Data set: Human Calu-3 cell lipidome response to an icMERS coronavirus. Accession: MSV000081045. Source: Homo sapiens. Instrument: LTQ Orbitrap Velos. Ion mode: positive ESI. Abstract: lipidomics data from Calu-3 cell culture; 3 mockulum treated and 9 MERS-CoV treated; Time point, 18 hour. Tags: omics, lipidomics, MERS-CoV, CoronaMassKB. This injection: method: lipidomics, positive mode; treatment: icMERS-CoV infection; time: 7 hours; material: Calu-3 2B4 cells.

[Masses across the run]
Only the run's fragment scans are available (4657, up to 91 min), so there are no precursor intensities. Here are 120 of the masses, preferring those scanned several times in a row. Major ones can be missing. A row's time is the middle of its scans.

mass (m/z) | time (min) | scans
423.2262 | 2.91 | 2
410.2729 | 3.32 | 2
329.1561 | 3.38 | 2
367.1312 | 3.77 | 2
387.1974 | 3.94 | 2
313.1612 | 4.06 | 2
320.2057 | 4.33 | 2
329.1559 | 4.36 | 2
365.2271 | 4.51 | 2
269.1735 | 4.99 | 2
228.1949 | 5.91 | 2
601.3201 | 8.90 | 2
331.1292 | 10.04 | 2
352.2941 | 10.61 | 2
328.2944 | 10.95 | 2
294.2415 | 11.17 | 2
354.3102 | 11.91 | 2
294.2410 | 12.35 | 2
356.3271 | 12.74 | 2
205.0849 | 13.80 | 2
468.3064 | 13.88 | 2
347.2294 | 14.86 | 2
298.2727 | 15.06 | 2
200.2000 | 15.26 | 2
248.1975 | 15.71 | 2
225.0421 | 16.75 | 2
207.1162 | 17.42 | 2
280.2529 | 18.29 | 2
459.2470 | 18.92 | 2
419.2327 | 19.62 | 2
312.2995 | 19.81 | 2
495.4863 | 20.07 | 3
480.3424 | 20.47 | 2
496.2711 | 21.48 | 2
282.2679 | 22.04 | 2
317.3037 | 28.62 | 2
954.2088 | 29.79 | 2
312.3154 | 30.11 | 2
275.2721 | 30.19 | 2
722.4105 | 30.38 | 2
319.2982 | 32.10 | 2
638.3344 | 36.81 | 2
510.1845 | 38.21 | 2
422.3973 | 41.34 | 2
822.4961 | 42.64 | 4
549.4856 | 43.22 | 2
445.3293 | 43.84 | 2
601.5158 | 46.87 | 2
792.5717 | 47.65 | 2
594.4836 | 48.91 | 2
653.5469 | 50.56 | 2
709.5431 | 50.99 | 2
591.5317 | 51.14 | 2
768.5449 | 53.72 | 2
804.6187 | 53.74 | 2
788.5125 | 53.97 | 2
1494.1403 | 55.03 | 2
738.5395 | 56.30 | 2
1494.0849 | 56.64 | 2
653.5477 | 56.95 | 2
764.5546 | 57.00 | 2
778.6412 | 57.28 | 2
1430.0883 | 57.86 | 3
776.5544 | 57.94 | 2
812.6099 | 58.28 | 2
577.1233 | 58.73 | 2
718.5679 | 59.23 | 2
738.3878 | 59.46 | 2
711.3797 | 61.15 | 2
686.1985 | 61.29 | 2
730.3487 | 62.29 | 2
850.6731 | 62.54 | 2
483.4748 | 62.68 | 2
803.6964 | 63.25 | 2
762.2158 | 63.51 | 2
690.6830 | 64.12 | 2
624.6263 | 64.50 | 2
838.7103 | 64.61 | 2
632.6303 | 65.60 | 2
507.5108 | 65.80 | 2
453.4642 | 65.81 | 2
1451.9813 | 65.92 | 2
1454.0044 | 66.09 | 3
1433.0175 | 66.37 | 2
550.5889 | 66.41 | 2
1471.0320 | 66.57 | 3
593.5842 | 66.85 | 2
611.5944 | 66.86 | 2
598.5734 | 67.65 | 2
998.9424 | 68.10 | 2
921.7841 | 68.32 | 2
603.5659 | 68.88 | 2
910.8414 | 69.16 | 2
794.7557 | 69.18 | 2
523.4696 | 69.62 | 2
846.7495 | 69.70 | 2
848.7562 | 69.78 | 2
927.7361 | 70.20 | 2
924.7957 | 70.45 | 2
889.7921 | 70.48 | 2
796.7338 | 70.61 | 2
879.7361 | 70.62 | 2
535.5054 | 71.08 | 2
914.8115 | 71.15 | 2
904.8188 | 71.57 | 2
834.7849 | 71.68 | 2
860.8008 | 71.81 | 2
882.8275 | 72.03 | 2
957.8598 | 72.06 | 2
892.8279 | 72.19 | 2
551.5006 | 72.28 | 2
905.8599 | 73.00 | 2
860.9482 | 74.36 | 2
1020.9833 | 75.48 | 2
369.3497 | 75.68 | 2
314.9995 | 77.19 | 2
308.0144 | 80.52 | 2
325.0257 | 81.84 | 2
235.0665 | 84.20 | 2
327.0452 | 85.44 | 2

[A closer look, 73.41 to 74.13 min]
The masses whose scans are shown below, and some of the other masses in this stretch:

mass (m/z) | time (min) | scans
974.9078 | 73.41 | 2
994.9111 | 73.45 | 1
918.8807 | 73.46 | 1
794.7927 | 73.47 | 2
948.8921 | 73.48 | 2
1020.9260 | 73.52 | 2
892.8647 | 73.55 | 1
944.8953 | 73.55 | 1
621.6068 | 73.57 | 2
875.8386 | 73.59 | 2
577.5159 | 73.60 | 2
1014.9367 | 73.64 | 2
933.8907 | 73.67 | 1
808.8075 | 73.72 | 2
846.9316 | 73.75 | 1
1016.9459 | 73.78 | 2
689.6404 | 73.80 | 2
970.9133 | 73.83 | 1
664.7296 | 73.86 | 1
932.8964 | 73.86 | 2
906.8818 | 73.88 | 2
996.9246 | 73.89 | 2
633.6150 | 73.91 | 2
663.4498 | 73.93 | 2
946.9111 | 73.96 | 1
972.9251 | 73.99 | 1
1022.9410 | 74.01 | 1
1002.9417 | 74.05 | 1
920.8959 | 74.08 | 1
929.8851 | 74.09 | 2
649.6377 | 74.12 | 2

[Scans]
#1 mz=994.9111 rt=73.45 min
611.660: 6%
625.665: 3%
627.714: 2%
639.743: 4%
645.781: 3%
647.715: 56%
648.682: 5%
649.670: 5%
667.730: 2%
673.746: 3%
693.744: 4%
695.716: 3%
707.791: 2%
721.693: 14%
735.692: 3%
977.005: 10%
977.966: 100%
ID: Ion formula probably C65H120NO5+. Another ion of the same compound would help confirm this.

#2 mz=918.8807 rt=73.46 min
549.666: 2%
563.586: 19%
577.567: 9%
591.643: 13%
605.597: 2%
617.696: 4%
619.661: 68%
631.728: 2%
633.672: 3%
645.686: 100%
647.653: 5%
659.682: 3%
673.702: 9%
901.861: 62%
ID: Ion formula probably C59H116NO5+. A better scan would help confirm this.
Peak assignments:
  m/z 591.643 C41H83O+
  m/z 617.696 C44H89+
  m/z 901.861 C59H113O5+ (loss of NH3)
Possible structures for C59H115NO5 [M+H]+ (probability):
  CCCCCCCCCCCCCCCCCCCCC=CC(O)C(CO)NC(=O)CCCCCCCCCCCOC(=O)CCCCCCCCCCCCCCCCCCCCC 5%
  CCCCCCCCCCCCCCCCCC=CC(O)C(CO)NC(=O)CCCCCCCCCCCCCCOC(=O)CCCCCCCCCCCCCCCCCCCCC 5%
  CCCCCCCCCCCCCCCCCCCCCC=CC(O)C(CO)NC(=O)CCCCCCCCCCCOC(=O)CCCCCCCCCCCCCCCCCCCC 4%
  CCCCCCCCCCCCCCCCC=CC(O)C(CO)NC(=O)CCCCCCCCCCCCCCCCOC(=O)CCCCCCCCCCCCCCCCCCCC 4%
  CCCCCCCCCCCCCCCCCCCCCCC=CC(O)C(CO)NC(=O)CCCCCCCCCCCOC(=O)CCCCCCCCCCCCCCCCCCC 3%
  something else 79%

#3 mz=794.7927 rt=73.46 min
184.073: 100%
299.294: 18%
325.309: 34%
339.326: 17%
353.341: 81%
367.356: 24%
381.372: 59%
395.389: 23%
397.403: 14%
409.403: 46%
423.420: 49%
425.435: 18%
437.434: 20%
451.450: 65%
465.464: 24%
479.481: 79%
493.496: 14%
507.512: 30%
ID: Not annotated.

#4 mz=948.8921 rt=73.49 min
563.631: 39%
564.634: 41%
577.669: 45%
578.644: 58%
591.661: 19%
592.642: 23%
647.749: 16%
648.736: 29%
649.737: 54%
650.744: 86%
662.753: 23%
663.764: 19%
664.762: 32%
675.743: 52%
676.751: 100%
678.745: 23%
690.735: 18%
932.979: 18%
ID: Ion formula probably C60H118NO6+.

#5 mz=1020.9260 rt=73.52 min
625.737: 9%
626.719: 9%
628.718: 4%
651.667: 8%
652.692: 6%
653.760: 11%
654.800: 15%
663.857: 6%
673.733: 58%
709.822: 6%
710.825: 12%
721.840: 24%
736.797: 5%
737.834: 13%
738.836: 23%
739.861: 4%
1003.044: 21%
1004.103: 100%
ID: Ion formula probably C67H122NO5+. A better scan would help confirm this.

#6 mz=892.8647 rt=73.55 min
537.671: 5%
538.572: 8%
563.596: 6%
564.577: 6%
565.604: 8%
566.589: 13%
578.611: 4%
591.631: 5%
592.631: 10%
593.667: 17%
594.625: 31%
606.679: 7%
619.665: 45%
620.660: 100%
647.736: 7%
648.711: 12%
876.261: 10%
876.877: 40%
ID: Ion formula probably C57H114NO5+.

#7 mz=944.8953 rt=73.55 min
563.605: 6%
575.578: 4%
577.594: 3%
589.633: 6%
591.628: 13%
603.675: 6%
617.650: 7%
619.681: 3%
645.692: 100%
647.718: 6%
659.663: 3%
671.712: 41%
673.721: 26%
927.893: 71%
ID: Ion formula probably C61H118NO5+. A better scan would help confirm this.
Peak assignments:
  m/z 645.692 C45H89O+
  m/z 673.721 C47H93O+
  m/z 927.893 C61H117NO4+•

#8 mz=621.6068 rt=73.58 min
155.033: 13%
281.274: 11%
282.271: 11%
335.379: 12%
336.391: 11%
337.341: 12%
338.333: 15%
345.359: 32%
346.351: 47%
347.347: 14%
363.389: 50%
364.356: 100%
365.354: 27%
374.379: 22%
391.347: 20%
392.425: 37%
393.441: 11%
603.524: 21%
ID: Unknown.

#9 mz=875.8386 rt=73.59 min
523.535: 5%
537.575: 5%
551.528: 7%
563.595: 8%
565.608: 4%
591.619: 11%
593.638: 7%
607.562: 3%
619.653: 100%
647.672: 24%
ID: Composition C57H111O5+; not identified further. A better scan would help confirm this. Some main peaks are unassigned, so the spectrum may be mixed.

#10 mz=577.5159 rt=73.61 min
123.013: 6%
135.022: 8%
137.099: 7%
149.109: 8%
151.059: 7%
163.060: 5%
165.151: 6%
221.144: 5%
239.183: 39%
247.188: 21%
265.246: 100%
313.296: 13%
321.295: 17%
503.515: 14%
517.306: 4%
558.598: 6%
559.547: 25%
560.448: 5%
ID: Ion formula probably C37H69O4+. A better scan would help confirm this.

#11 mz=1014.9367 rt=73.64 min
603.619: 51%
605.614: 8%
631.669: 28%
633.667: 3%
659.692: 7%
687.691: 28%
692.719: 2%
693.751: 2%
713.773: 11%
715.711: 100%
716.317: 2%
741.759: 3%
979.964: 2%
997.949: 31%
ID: Composition C65H124NO6+; not identified further. A better scan would help confirm this.

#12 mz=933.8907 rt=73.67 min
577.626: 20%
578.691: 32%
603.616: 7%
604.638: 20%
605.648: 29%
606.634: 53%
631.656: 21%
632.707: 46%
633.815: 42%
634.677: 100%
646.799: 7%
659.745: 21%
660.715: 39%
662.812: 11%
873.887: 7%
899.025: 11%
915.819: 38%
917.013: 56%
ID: Ion formula probably C59H117N2O5+. A better scan would help confirm this.

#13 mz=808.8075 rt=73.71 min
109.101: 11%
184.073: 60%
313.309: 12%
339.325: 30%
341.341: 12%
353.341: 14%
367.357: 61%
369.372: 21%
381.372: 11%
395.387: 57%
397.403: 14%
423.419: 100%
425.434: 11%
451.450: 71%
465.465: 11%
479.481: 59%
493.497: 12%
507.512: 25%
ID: Low-mass fragments fit 109.101 C8H13+.

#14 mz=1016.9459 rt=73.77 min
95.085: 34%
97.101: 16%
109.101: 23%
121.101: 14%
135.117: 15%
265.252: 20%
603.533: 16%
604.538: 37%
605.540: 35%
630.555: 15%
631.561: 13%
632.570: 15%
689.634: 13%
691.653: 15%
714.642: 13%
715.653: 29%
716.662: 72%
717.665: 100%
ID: Ion formula probably C65H124NO6+. The selected precursor is its M+2 isotope peak.

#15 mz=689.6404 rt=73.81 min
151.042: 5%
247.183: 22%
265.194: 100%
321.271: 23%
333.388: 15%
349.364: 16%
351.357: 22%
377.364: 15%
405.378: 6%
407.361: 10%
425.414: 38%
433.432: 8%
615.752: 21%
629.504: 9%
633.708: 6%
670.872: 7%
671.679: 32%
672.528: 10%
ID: Ion formula probably C45H85O4+. A better scan would help confirm this.

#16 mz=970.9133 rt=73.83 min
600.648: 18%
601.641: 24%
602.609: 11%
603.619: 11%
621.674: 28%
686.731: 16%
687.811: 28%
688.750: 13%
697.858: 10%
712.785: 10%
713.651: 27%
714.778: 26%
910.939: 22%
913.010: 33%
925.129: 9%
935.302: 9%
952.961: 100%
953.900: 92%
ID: Ion formula probably C63H120NO5+. A better scan would help confirm this.

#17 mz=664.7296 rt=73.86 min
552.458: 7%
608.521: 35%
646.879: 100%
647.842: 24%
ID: Likely inorganic or metal-containing ion.

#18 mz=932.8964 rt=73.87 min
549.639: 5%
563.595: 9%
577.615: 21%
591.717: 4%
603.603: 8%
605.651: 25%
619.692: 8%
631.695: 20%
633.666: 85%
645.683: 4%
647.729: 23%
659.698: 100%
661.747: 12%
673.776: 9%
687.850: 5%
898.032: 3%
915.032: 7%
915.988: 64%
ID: Ion formula probably C60H118NO5+. A better scan would help confirm this.

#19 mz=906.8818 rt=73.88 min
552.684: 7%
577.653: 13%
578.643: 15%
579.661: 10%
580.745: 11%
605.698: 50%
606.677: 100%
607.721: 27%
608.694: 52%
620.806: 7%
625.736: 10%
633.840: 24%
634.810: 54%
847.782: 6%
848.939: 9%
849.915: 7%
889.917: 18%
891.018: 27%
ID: Ion formula probably C58H116NO5+. A better scan would help confirm this.

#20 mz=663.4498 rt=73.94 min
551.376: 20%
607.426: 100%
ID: [M+H]+ of C42H63O4P, probably Tris(2,4-di-tert-butylphenyl)phosphate, CC(C)(C)c1ccc(OP(=O)(Oc2ccc(C(C)(C)C)cc2C(C)(C)C)Oc2ccc(C(C)(C)C)cc2C(C)(C)C)c(C(C)(C)C)c1. A better scan would help confirm this.
Peak assignments:
  m/z 607.426 C39H60O3P+ (loss of C3H4O)
Possible structures for C42H63O4P [M+H]+ (probability):
  Tris(2,4-di-tert-butylphenyl)phosphate, CC(C)(C)c1ccc(OP(=O)(Oc2ccc(C(C)(C)C)cc2C(C)(C)C)Oc2ccc(C(C)(C)C)cc2C(C)(C)C)c(C(C)(C)C)c1 74%
  tris(3,5-ditert-butylphenyl) phosphate, CC(C)(C)c1cc(OP(=O)(Oc2cc(C(C)(C)C)cc(C(C)(C)C)c2)Oc2cc(C(C)(C)C)cc(C(C)(C)C)c2)cc(C(C)(C)C)c1 4%
  something else 22%

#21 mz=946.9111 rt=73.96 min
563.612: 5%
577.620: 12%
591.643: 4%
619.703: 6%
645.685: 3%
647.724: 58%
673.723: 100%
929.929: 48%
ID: Ion formula probably C61H120NO5+. A better scan would help confirm this.

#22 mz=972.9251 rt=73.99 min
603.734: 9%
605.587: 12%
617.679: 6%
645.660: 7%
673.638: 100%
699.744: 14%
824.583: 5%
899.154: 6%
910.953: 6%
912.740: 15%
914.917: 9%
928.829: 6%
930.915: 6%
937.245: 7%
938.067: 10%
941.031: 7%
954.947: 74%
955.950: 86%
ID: Ion formula probably C63H122NO5+. A better scan would help confirm this.

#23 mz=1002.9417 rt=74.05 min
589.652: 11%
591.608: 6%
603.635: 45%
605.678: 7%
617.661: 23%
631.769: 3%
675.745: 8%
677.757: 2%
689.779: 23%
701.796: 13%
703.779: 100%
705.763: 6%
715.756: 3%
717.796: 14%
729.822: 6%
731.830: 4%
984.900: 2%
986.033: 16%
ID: Ion formula probably C64H124NO6+. A better scan would help confirm this.

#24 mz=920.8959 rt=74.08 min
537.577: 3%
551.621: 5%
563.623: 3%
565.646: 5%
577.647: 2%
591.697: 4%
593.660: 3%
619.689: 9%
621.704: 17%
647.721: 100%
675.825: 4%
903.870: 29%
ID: Ion formula probably C59H118NO5+.

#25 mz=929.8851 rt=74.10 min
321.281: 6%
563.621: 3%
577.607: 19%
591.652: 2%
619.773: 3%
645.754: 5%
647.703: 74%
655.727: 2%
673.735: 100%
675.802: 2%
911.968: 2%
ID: Ion formula probably C61H117O5+. Another ion of the same compound would help confirm this. Some main peaks are unassigned, so the spectrum may be mixed.

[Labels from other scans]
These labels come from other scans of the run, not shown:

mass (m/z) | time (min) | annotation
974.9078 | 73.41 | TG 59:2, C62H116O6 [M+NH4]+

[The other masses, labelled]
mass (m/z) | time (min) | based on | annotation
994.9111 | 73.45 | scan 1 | tentatively C65H120NO5+
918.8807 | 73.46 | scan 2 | tentatively C59H116NO5+
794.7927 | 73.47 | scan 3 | unknown
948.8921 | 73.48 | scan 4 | tentatively C60H118NO6+
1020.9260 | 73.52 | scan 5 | tentatively C67H122NO5+
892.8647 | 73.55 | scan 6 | tentatively C57H114NO5+
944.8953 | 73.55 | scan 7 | tentatively C61H118NO5+
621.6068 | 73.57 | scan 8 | unknown
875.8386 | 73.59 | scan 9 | probably C57H111O5+ (the spectrum may be mixed)
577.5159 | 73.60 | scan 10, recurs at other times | tentatively C37H69O4+ (perhaps background, or a peak's tail)
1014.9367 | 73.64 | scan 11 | probably C65H124NO6+
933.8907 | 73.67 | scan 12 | tentatively C59H117N2O5+
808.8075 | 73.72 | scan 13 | unknown
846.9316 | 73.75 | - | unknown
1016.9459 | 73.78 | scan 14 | perhaps an isotope peak of C65H124NO6+
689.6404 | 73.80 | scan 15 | tentatively C45H85O4+
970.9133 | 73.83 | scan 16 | tentatively C63H120NO5+
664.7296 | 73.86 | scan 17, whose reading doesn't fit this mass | unknown
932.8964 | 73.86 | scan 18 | tentatively C60H118NO5+
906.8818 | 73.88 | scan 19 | tentatively C58H116NO5+
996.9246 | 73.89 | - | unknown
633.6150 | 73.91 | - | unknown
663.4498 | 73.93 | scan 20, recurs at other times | likely Tris(2,4-di-tert-butylphenyl)phosphate, C42H63O4P [M+H]+, usually a lab contaminant (perhaps background, or a peak's tail)
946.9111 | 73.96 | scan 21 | tentatively C61H120NO5+
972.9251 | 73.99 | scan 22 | tentatively C63H122NO5+
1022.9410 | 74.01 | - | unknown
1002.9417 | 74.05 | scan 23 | tentatively C64H124NO6+
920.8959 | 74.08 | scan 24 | tentatively C59H118NO5+
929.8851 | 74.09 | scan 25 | tentatively C61H117O5+ (the spectrum may be mixed)
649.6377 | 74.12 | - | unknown